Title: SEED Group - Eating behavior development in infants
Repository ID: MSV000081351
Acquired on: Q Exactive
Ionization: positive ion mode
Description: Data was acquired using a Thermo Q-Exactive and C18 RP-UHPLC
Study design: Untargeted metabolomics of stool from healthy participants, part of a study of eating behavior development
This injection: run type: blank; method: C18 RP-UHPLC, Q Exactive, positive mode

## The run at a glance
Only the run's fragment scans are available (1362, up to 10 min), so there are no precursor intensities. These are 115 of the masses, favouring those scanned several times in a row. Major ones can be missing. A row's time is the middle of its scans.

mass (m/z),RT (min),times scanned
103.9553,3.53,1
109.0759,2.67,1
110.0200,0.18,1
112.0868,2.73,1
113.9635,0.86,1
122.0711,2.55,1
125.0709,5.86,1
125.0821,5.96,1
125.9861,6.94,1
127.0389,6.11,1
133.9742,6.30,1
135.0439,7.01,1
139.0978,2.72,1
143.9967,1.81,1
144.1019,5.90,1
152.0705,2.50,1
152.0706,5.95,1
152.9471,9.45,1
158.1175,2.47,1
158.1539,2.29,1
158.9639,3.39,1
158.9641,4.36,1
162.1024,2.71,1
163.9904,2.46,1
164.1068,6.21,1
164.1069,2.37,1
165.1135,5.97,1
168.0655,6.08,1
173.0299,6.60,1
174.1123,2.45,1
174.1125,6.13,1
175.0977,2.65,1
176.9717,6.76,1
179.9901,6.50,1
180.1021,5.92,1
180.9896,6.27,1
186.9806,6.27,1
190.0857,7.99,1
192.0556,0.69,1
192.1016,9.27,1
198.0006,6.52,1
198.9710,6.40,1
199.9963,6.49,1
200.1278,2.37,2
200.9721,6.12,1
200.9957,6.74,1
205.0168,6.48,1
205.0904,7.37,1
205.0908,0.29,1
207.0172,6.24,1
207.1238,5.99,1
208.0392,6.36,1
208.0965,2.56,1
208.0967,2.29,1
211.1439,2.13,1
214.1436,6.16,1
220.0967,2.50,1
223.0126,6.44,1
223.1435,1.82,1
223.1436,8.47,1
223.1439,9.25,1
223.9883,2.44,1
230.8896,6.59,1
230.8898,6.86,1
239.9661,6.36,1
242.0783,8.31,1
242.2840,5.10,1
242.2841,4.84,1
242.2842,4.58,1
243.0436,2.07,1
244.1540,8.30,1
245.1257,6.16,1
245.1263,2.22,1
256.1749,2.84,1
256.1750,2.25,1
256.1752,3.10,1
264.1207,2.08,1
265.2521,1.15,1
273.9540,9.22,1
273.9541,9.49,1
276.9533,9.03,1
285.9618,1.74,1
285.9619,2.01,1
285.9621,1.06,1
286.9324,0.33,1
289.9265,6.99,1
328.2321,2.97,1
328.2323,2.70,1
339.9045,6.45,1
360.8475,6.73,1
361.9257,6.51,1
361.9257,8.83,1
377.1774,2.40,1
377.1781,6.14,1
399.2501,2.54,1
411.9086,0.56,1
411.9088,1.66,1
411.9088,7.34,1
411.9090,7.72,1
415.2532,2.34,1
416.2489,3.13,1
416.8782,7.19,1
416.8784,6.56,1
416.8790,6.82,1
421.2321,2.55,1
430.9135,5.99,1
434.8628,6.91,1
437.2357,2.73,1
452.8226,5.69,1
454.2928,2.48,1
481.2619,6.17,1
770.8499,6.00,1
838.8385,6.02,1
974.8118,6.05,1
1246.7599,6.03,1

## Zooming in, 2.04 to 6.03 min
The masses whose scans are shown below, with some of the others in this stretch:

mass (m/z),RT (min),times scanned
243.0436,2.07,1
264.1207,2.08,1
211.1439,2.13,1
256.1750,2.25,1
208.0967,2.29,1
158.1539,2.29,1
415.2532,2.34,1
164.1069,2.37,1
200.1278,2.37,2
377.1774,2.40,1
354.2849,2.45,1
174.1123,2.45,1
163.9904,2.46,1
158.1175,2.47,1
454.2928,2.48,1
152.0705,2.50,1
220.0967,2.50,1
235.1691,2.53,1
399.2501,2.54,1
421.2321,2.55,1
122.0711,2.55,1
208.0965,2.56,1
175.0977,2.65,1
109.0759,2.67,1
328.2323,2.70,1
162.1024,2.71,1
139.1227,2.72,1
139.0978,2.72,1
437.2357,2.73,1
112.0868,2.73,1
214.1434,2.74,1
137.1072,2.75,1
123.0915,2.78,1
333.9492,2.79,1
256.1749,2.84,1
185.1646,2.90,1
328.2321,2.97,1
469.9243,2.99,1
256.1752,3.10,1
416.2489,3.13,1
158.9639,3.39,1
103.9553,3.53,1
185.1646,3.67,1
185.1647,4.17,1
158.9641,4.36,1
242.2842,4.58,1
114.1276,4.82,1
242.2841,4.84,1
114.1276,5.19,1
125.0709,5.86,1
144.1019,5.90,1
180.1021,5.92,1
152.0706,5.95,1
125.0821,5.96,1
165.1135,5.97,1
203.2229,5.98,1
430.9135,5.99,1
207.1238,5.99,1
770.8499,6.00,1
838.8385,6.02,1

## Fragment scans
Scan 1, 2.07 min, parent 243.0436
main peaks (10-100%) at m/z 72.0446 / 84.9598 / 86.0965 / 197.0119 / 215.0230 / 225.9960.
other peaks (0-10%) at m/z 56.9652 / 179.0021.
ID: Small ions: 72.0446 C3H6NO+. No confident formula. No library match.

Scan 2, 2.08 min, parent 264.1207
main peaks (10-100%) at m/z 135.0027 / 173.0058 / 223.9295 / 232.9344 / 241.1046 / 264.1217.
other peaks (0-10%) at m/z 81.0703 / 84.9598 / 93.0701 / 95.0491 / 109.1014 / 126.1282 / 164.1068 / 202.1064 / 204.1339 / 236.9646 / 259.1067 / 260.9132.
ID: Small ions: 164.1068 C10H14NO+, 126.1282 C8H16N+, 109.1014 C8H13+, 95.0491 C6H7O+, 93.0701 C7H9+, 81.0703 C6H9+. No confident formula. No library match.

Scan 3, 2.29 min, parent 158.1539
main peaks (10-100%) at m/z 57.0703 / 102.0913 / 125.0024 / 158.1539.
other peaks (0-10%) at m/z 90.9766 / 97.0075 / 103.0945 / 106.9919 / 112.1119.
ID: The ion is C9H20NO+.
Peak assignments:
- 158.1539: C9H20NO+ (precursor)
- 112.1119: C7H14N+ (loss of C2H6O)
- 102.0913: C5H12NO+ (loss of C4H8)
- 57.0703: C4H9+ (loss of C5H11NO)

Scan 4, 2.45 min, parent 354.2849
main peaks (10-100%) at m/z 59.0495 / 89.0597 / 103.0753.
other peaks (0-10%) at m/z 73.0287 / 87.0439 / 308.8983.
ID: C17H40NO6+; most likely C17H36O6 as [M+NH4]+. No structure assigned.
Peak assignments:
- 103.0753: C5H11O2+
- 89.0597: C4H9O2+
- 87.0439: C4H7O2+
- 73.0287: C3H5O2+
- 59.0495: C3H7O+
Possible structures for C17H36O6 [M+NH4]+ (probability):
- CCCCOCCOCCOCOCCOCCOCCCC (34%)
- not listed (66%)

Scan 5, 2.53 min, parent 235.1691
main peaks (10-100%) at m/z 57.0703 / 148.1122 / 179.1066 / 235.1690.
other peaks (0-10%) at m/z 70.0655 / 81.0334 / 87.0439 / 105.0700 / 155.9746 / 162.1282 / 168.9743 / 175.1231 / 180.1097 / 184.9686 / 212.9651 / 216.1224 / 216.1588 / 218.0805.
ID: C15H23O2+; most likely C15H22O2 as [M+H]+. No structure assigned.
Peak assignments:
- 235.1690: C15H23O2+ (precursor)
- 179.1066: C11H15O2+ (loss of C4H8)
- 105.0700: C8H9+ (loss of C7H14O2)
- 87.0439: C4H7O2+ (loss of C11H16)
- 81.0334: C5H5O+ (loss of C10H18O)
- 57.0703: C4H9+ (loss of C11H14O2)
Possible structures for C15H22O2 [M+H]+ (probability):
- 3,5-Ditert-butyl-4-hydroxybenzaldehyde, CC(C)(C)c1cc(C=O)cc(C(C)(C)C)c1O (18%)
- 3,5-Di-tert-butylsalicylaldehyde, CC(C)(C)c1cc(C=O)c(O)c(C(C)(C)C)c1 (5%)
- not listed (77%)

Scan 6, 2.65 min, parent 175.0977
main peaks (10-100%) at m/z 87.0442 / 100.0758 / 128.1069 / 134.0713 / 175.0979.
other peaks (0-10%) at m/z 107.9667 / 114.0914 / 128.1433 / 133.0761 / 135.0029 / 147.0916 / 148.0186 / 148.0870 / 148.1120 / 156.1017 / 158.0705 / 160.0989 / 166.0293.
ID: Tentative composition C9H11N4+. Another ion of the same compound would help confirm this.

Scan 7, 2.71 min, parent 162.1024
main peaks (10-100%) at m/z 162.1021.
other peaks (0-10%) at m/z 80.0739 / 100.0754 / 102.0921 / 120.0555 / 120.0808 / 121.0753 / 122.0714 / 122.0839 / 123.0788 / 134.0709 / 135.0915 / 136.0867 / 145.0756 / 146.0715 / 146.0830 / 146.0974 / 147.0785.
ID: The ion is C9H12N3+.
Peak assignments:
- 162.1021: C9H12N3+ (precursor)
- 147.0785: C8H9N3+•
- 146.0830: C9H10N2+•
- 146.0715: C8H8N3+ (loss of CH4)
- 145.0756: C9H9N2+ (loss of NH3)
- 136.0867: C7H10N3+ (loss of C2H2)
- 135.0915: C8H11N2+ (loss of HCN)
- 134.0709: C7H8N3+ (loss of C2H4)
- 123.0788: C6H9N3+•
- 122.0839: C7H10N2+•
- 122.0714: C6H8N3+ (loss of C3H4)
- 121.0753: C7H9N2+ (loss of C2H3N)
- 120.0808: C8H10N+ (loss of CH2N2)
- 120.0555: C6H6N3+ (loss of C3H6)

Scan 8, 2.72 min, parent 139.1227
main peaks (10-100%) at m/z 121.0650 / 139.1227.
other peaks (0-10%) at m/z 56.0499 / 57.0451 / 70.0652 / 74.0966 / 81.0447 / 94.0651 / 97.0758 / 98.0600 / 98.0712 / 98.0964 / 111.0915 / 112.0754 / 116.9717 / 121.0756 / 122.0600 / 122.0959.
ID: Tentative composition C8H15N2+.
Peak assignments:
- 139.1227: C8H15N2+ (precursor)
- 122.0959: C8H12N+ (loss of NH3)
- 111.0915: C6H11N2+ (loss of C2H4)
- 98.0964: C6H12N+ (loss of C2H3N)
- 97.0758: C5H9N2+ (loss of C3H6)
- 94.0651: C6H8N+ (loss of C2H7N)
- 81.0447: C4H5N2+ (loss of C4H10)
- 74.0966: C4H12N+ (loss of C4H3N)
- 70.0652: C4H8N+ (loss of C4H7N)
- 57.0451: C2H5N2+ (loss of C6H10)
- 56.0499: C3H6N+ (loss of C5H9N)

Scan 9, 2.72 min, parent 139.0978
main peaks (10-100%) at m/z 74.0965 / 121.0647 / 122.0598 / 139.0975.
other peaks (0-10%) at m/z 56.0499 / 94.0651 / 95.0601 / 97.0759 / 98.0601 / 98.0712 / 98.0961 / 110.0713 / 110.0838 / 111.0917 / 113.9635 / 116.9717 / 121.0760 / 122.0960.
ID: C6H11N4+; most likely C6H10N4 as [M+H]+. No structure assigned.

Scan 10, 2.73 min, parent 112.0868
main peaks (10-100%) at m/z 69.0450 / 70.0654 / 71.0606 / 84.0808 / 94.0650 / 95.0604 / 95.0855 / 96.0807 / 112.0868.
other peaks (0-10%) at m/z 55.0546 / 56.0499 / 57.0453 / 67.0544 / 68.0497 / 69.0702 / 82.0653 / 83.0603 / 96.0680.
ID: The ion is C5H10N3+.
Peak assignments:
- 112.0868: C5H10N3+ (precursor)
- 95.0604: C5H7N2+ (loss of NH3)
- 83.0603: C4H7N2+ (loss of CH3N)
- 71.0606: C3H7N2+ (loss of C2H3N)
- 70.0654: C4H8N+ (loss of CH2N2)
- 69.0450: C3H5N2+ (loss of C2H5N)
- 68.0497: C4H6N+ (loss of CH4N2)
- 57.0453: C2H5N2+ (loss of C3H5N)
- 56.0499: C3H6N+ (loss of C2H4N2)
- 55.0546: C4H7+ (loss of CH3N3)

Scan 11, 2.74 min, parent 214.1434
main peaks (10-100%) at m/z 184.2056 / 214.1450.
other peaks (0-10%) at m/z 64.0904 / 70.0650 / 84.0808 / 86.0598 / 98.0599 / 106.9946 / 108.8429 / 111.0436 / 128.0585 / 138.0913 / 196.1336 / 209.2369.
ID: Tentative composition C11H20NO3+.
Peak assignments:
- 214.1450: C11H20NO3+ (precursor)
- 196.1336: C11H18NO2+ (loss of H2O)
- 138.0913: C8H12NO+ (loss of C3H8O2)
- 111.0436: C6H7O2+ (loss of C5H13NO)
- 98.0599: C5H8NO+ (loss of C6H12O2)
- 86.0598: C4H8NO+ (loss of C7H12O2)
- 84.0808: C5H10N+ (loss of C6H10O3)
- 70.0650: C4H8N+ (loss of C7H12O3)
Possible structures for C11H19NO3 [M+H]+ (probability):
- 7-(2-oxopyrrolidin-1-yl)heptanoic acid, O=C(O)CCCCCCN1CCCC1=O (11%)
- CC1(C)OC2CN3CCCC(O)C3C2O1 (7%)
- CN1C2CCC1C1OC(C)(C)OC1(O)C2 (6%)
- not listed (76%)

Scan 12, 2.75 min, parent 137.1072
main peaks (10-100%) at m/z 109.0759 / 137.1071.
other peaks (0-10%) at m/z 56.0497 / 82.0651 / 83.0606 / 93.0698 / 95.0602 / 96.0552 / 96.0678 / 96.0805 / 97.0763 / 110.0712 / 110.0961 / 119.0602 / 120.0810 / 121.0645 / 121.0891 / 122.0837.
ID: The ion is C8H13N2+.
Peak assignments:
- 137.1071: C8H13N2+ (precursor)
- 122.0837: C7H10N2+•
- 121.0891: C8H11N+•
- 120.0810: C8H10N+ (loss of NH3)
- 110.0961: C7H12N+ (loss of HCN)
- 109.0759: C6H9N2+ (loss of C2H4)
- 97.0763: C5H9N2+ (loss of C3H4)
- 96.0805: C6H10N+ (loss of C2H3N)
- 95.0602: C5H7N2+ (loss of C3H6)
- 93.0698: C7H9+ (loss of CH4N2)
- 83.0606: C4H7N2+ (loss of C4H6)
- 82.0651: C5H8N+ (loss of C3H5N)
- 56.0497: C3H6N+ (loss of C5H7N)

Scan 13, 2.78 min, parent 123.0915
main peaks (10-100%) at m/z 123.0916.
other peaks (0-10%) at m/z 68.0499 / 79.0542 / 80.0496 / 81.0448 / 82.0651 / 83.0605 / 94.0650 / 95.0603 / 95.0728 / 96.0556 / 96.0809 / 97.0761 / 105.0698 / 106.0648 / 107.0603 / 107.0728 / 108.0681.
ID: The ion is C7H11N2+.
Peak assignments:
- 123.0916: C7H11N2+ (precursor)
- 108.0681: C6H8N2+•
- 107.0728: C7H9N+•
- 107.0603: C6H7N2+ (loss of CH4)
- 106.0648: C7H8N+ (loss of NH3)
- 97.0761: C5H9N2+ (loss of C2H2)
- 96.0809: C6H10N+ (loss of HCN)
- 95.0603: C5H7N2+ (loss of C2H4)
- 94.0650: C6H8N+ (loss of CH3N)
- 83.0605: C4H7N2+ (loss of C3H4)
- 82.0651: C5H8N+ (loss of C2H3N)
- 81.0448: C4H5N2+ (loss of C3H6)
- 80.0496: C5H6N+ (loss of C2H5N)
- 79.0542: C6H7+ (loss of CH4N2)
- 68.0499: C4H6N+ (loss of C3H5N)

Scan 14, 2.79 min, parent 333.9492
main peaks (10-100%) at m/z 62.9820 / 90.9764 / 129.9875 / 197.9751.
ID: Reads as inorganic or metal-containing ion.

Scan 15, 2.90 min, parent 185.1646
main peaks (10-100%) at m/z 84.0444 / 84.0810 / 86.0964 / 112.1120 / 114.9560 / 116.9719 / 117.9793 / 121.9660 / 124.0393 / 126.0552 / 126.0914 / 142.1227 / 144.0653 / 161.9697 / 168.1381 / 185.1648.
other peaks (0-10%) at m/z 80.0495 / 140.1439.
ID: The ion is C10H21N2O+.
Peak assignments:
- 185.1648: C10H21N2O+ (precursor)
- 168.1381: C10H18NO+ (loss of NH3)
- 142.1227: C8H16NO+ (loss of C2H5N)
- 140.1439: C9H18N+ (loss of CH3NO)
- 126.0914: C7H12NO+ (loss of C3H9N)
- 112.1120: C7H14N+ (loss of C3H7NO)
- 86.0964: C5H12N+ (loss of C5H9NO)
- 84.0810: C5H10N+ (loss of C5H11NO)
- 84.0444: C4H6NO+ (loss of C6H15N)
- 80.0495: C5H6N+

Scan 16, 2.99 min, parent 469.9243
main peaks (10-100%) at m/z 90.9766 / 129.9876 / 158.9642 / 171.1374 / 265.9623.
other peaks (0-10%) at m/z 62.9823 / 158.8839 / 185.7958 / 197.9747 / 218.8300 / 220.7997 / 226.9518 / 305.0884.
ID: Reads as inorganic or metal-containing ion.

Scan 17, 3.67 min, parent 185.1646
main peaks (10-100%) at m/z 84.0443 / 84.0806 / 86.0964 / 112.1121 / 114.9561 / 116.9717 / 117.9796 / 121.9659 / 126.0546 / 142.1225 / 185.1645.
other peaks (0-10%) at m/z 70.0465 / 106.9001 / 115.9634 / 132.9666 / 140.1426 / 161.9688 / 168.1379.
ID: The ion is C10H21N2O+.

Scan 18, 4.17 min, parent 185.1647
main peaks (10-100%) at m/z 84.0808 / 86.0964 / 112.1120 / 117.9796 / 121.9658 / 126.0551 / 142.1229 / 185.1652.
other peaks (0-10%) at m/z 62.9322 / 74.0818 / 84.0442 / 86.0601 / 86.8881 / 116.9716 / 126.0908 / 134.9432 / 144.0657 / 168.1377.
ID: The ion is C10H21N2O+.
Peak assignments:
- 185.1652: C10H21N2O+ (precursor)
- 168.1377: C10H18NO+ (loss of NH3)
- 142.1229: C8H16NO+ (loss of C2H5N)
- 126.0908: C7H12NO+ (loss of C3H9N)
- 112.1120: C7H14N+ (loss of C3H7NO)
- 86.0964: C5H12N+ (loss of C5H9NO)
- 86.0601: C4H8NO+ (loss of C6H13N)
- 84.0808: C5H10N+ (loss of C5H11NO)
- 84.0442: C4H6NO+ (loss of C6H15N)

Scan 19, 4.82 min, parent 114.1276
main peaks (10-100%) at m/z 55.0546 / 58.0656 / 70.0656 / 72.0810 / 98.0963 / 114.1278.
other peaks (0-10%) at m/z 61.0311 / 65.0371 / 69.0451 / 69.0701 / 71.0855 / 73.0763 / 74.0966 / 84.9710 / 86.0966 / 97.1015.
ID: The ion is C7H16N+.
Peak assignments:
- 114.1278: C7H16N+ (precursor)
- 98.0963: C6H12N+ (loss of CH4)
- 97.1015: C7H13+ (loss of NH3)
- 86.0966: C5H12N+ (loss of C2H4)
- 74.0966: C4H12N+ (loss of C3H4)
- 72.0810: C4H10N+ (loss of C3H6)
- 71.0855: C5H11+ (loss of C2H5N)
- 70.0656: C4H8N+ (loss of C3H8)
- 69.0701: C5H9+ (loss of C2H7N)
- 58.0656: C3H8N+ (loss of C4H8)
- 55.0546: C4H7+ (loss of C3H9N)

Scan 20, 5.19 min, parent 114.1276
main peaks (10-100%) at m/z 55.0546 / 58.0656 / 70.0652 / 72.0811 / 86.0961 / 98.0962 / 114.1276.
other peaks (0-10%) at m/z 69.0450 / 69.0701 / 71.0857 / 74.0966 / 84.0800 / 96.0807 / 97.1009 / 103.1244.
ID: The ion is C7H16N+.
Peak assignments:
- 114.1276: C7H16N+ (precursor)
- 98.0962: C6H12N+ (loss of CH4)
- 97.1009: C7H13+ (loss of NH3)
- 86.0961: C5H12N+ (loss of C2H4)
- 84.0800: C5H10N+ (loss of C2H6)
- 74.0966: C4H12N+ (loss of C3H4)
- 72.0811: C4H10N+ (loss of C3H6)
- 71.0857: C5H11+ (loss of C2H5N)
- 70.0652: C4H8N+ (loss of C3H8)
- 69.0701: C5H9+ (loss of C2H7N)
- 58.0656: C3H8N+ (loss of C4H8)
- 55.0546: C4H7+ (loss of C3H9N)

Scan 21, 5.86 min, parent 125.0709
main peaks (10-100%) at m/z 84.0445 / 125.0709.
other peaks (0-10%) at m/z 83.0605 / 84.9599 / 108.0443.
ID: The ion is C6H9N2O+.
Peak assignments:
- 125.0709: C6H9N2O+ (precursor)
- 108.0443: C6H6NO+ (loss of NH3)
- 84.0445: C4H6NO+ (loss of C2H3N)
- 83.0605: C4H7N2+ (loss of C2H2O)

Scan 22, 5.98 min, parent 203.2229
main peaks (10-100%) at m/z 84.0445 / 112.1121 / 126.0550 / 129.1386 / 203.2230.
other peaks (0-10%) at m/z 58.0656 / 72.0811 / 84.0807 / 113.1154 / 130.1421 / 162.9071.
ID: Neutral formula C10H26N4 ([M+H]+); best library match Spermine, SMILES NCCCNCCCCNCCCN.
Peak assignments:
- 203.2230: C10H27N4+ (precursor)
- 129.1386: C7H17N2+ (*CCCCNCCCN)
- 84.0807: C5H10N+
- 72.0811: C4H10N+ (loss of C6H17N3)
- 58.0656: C3H8N+ (loss of C7H19N3)

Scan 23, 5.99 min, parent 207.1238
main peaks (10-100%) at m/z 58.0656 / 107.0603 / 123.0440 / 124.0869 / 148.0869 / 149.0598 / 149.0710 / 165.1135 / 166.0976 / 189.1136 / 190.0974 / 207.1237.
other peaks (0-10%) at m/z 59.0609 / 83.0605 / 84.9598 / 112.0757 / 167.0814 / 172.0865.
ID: The ion is C10H15N4O+.
Peak assignments:
- 207.1237: C10H15N4O+ (precursor)
- 190.0974: C10H12N3O+ (loss of NH3)
- 189.1136: C10H13N4+ (loss of H2O)
- 172.0865: C10H10N3+ (loss of H2O + NH3)
- 166.0976: C8H12N3O+ (loss of C2H3N)
- 165.1135: C8H13N4+ (loss of C2H2O)
- 149.0710: C8H9N2O+ (loss of C2H6N2)
- 148.0869: C8H10N3+ (loss of C2H5NO)
- 124.0869: C6H10N3+ (loss of C4H5NO)
- 112.0757: C6H10NO+ (loss of C4H5N3)
- 107.0603: C6H7N2+ (loss of C4H8N2O)
- 83.0605: C4H7N2+ (loss of C6H8N2O)
- 59.0609: C2H7N2+ (loss of C8H8N2O)
- 58.0656: C3H8N+ (loss of C7H7N3O)

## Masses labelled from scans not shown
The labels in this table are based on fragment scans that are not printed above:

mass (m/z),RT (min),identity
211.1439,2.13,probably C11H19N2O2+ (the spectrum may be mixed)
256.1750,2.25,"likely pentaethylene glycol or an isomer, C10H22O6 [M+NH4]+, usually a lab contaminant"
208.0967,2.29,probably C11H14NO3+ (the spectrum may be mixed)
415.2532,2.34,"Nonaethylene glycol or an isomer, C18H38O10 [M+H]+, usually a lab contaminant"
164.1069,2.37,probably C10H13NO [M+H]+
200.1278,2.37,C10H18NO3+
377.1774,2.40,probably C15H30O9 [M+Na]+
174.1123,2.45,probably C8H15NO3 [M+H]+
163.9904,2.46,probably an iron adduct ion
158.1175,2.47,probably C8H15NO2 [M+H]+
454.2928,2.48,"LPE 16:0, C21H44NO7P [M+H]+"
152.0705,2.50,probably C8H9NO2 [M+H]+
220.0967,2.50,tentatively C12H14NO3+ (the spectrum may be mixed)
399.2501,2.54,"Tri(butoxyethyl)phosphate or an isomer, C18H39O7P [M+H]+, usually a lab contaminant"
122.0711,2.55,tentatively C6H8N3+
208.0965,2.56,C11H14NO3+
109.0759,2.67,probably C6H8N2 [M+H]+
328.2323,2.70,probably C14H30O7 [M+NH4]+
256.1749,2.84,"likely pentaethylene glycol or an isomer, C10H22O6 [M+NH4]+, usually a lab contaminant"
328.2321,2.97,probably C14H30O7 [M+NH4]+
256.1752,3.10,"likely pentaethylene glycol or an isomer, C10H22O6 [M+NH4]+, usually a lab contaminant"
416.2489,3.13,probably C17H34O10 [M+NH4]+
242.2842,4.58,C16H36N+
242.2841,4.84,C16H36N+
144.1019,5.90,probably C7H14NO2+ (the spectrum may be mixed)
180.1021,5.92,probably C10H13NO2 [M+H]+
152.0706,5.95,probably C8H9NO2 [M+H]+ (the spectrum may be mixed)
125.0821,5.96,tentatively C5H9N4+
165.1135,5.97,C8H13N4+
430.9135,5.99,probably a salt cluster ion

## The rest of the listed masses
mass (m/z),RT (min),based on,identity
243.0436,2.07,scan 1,no label
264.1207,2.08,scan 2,no label
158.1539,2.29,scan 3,C9H20NO+
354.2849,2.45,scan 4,probably C17H36O6 [M+NH4]+
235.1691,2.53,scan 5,probably C15H22O2 [M+H]+
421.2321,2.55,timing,"probably [M+Na]+ of the molecule that gives 399.2501 (Tri(butoxyethyl)phosphate or an isomer), usually a lab contaminant"
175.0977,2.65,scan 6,tentatively C9H11N4+
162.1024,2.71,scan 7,C9H12N3+
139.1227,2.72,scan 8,tentatively C8H15N2+
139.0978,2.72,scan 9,probably C6H10N4 [M+H]+
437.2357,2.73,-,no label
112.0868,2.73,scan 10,C5H10N3+
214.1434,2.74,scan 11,tentatively C11H20NO3+
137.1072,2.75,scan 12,C8H13N2+
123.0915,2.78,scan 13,C7H11N2+
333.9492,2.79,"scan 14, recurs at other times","probably an inorganic or metal-containing ion (perhaps background, or a peak's tail)"
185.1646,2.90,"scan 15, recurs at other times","C10H21N2O+ (perhaps background, or a peak's tail)"
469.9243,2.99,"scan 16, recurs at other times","probably an inorganic or metal-containing ion (perhaps background, or a peak's tail)"
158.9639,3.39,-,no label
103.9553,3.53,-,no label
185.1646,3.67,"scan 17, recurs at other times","probably C10H21N2O+ (perhaps background, or a peak's tail)"
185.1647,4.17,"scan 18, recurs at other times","C10H21N2O+ (perhaps background, or a peak's tail)"
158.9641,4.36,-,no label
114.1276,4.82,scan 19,C7H16N+
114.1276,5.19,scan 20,C7H16N+
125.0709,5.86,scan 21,C6H9N2O+
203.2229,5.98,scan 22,"putatively Spermine, C10H26N4 [M+H]+"
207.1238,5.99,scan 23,C10H15N4O+
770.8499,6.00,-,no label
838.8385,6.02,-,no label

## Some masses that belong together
- At 2.54 min, 2 masses probably come from one molecule, Tri(butoxyethyl)phosphate or an isomer (C18H39O7P), usually a lab contaminant: 399.2501 [M+H]+ and 421.2321 [M+Na]+.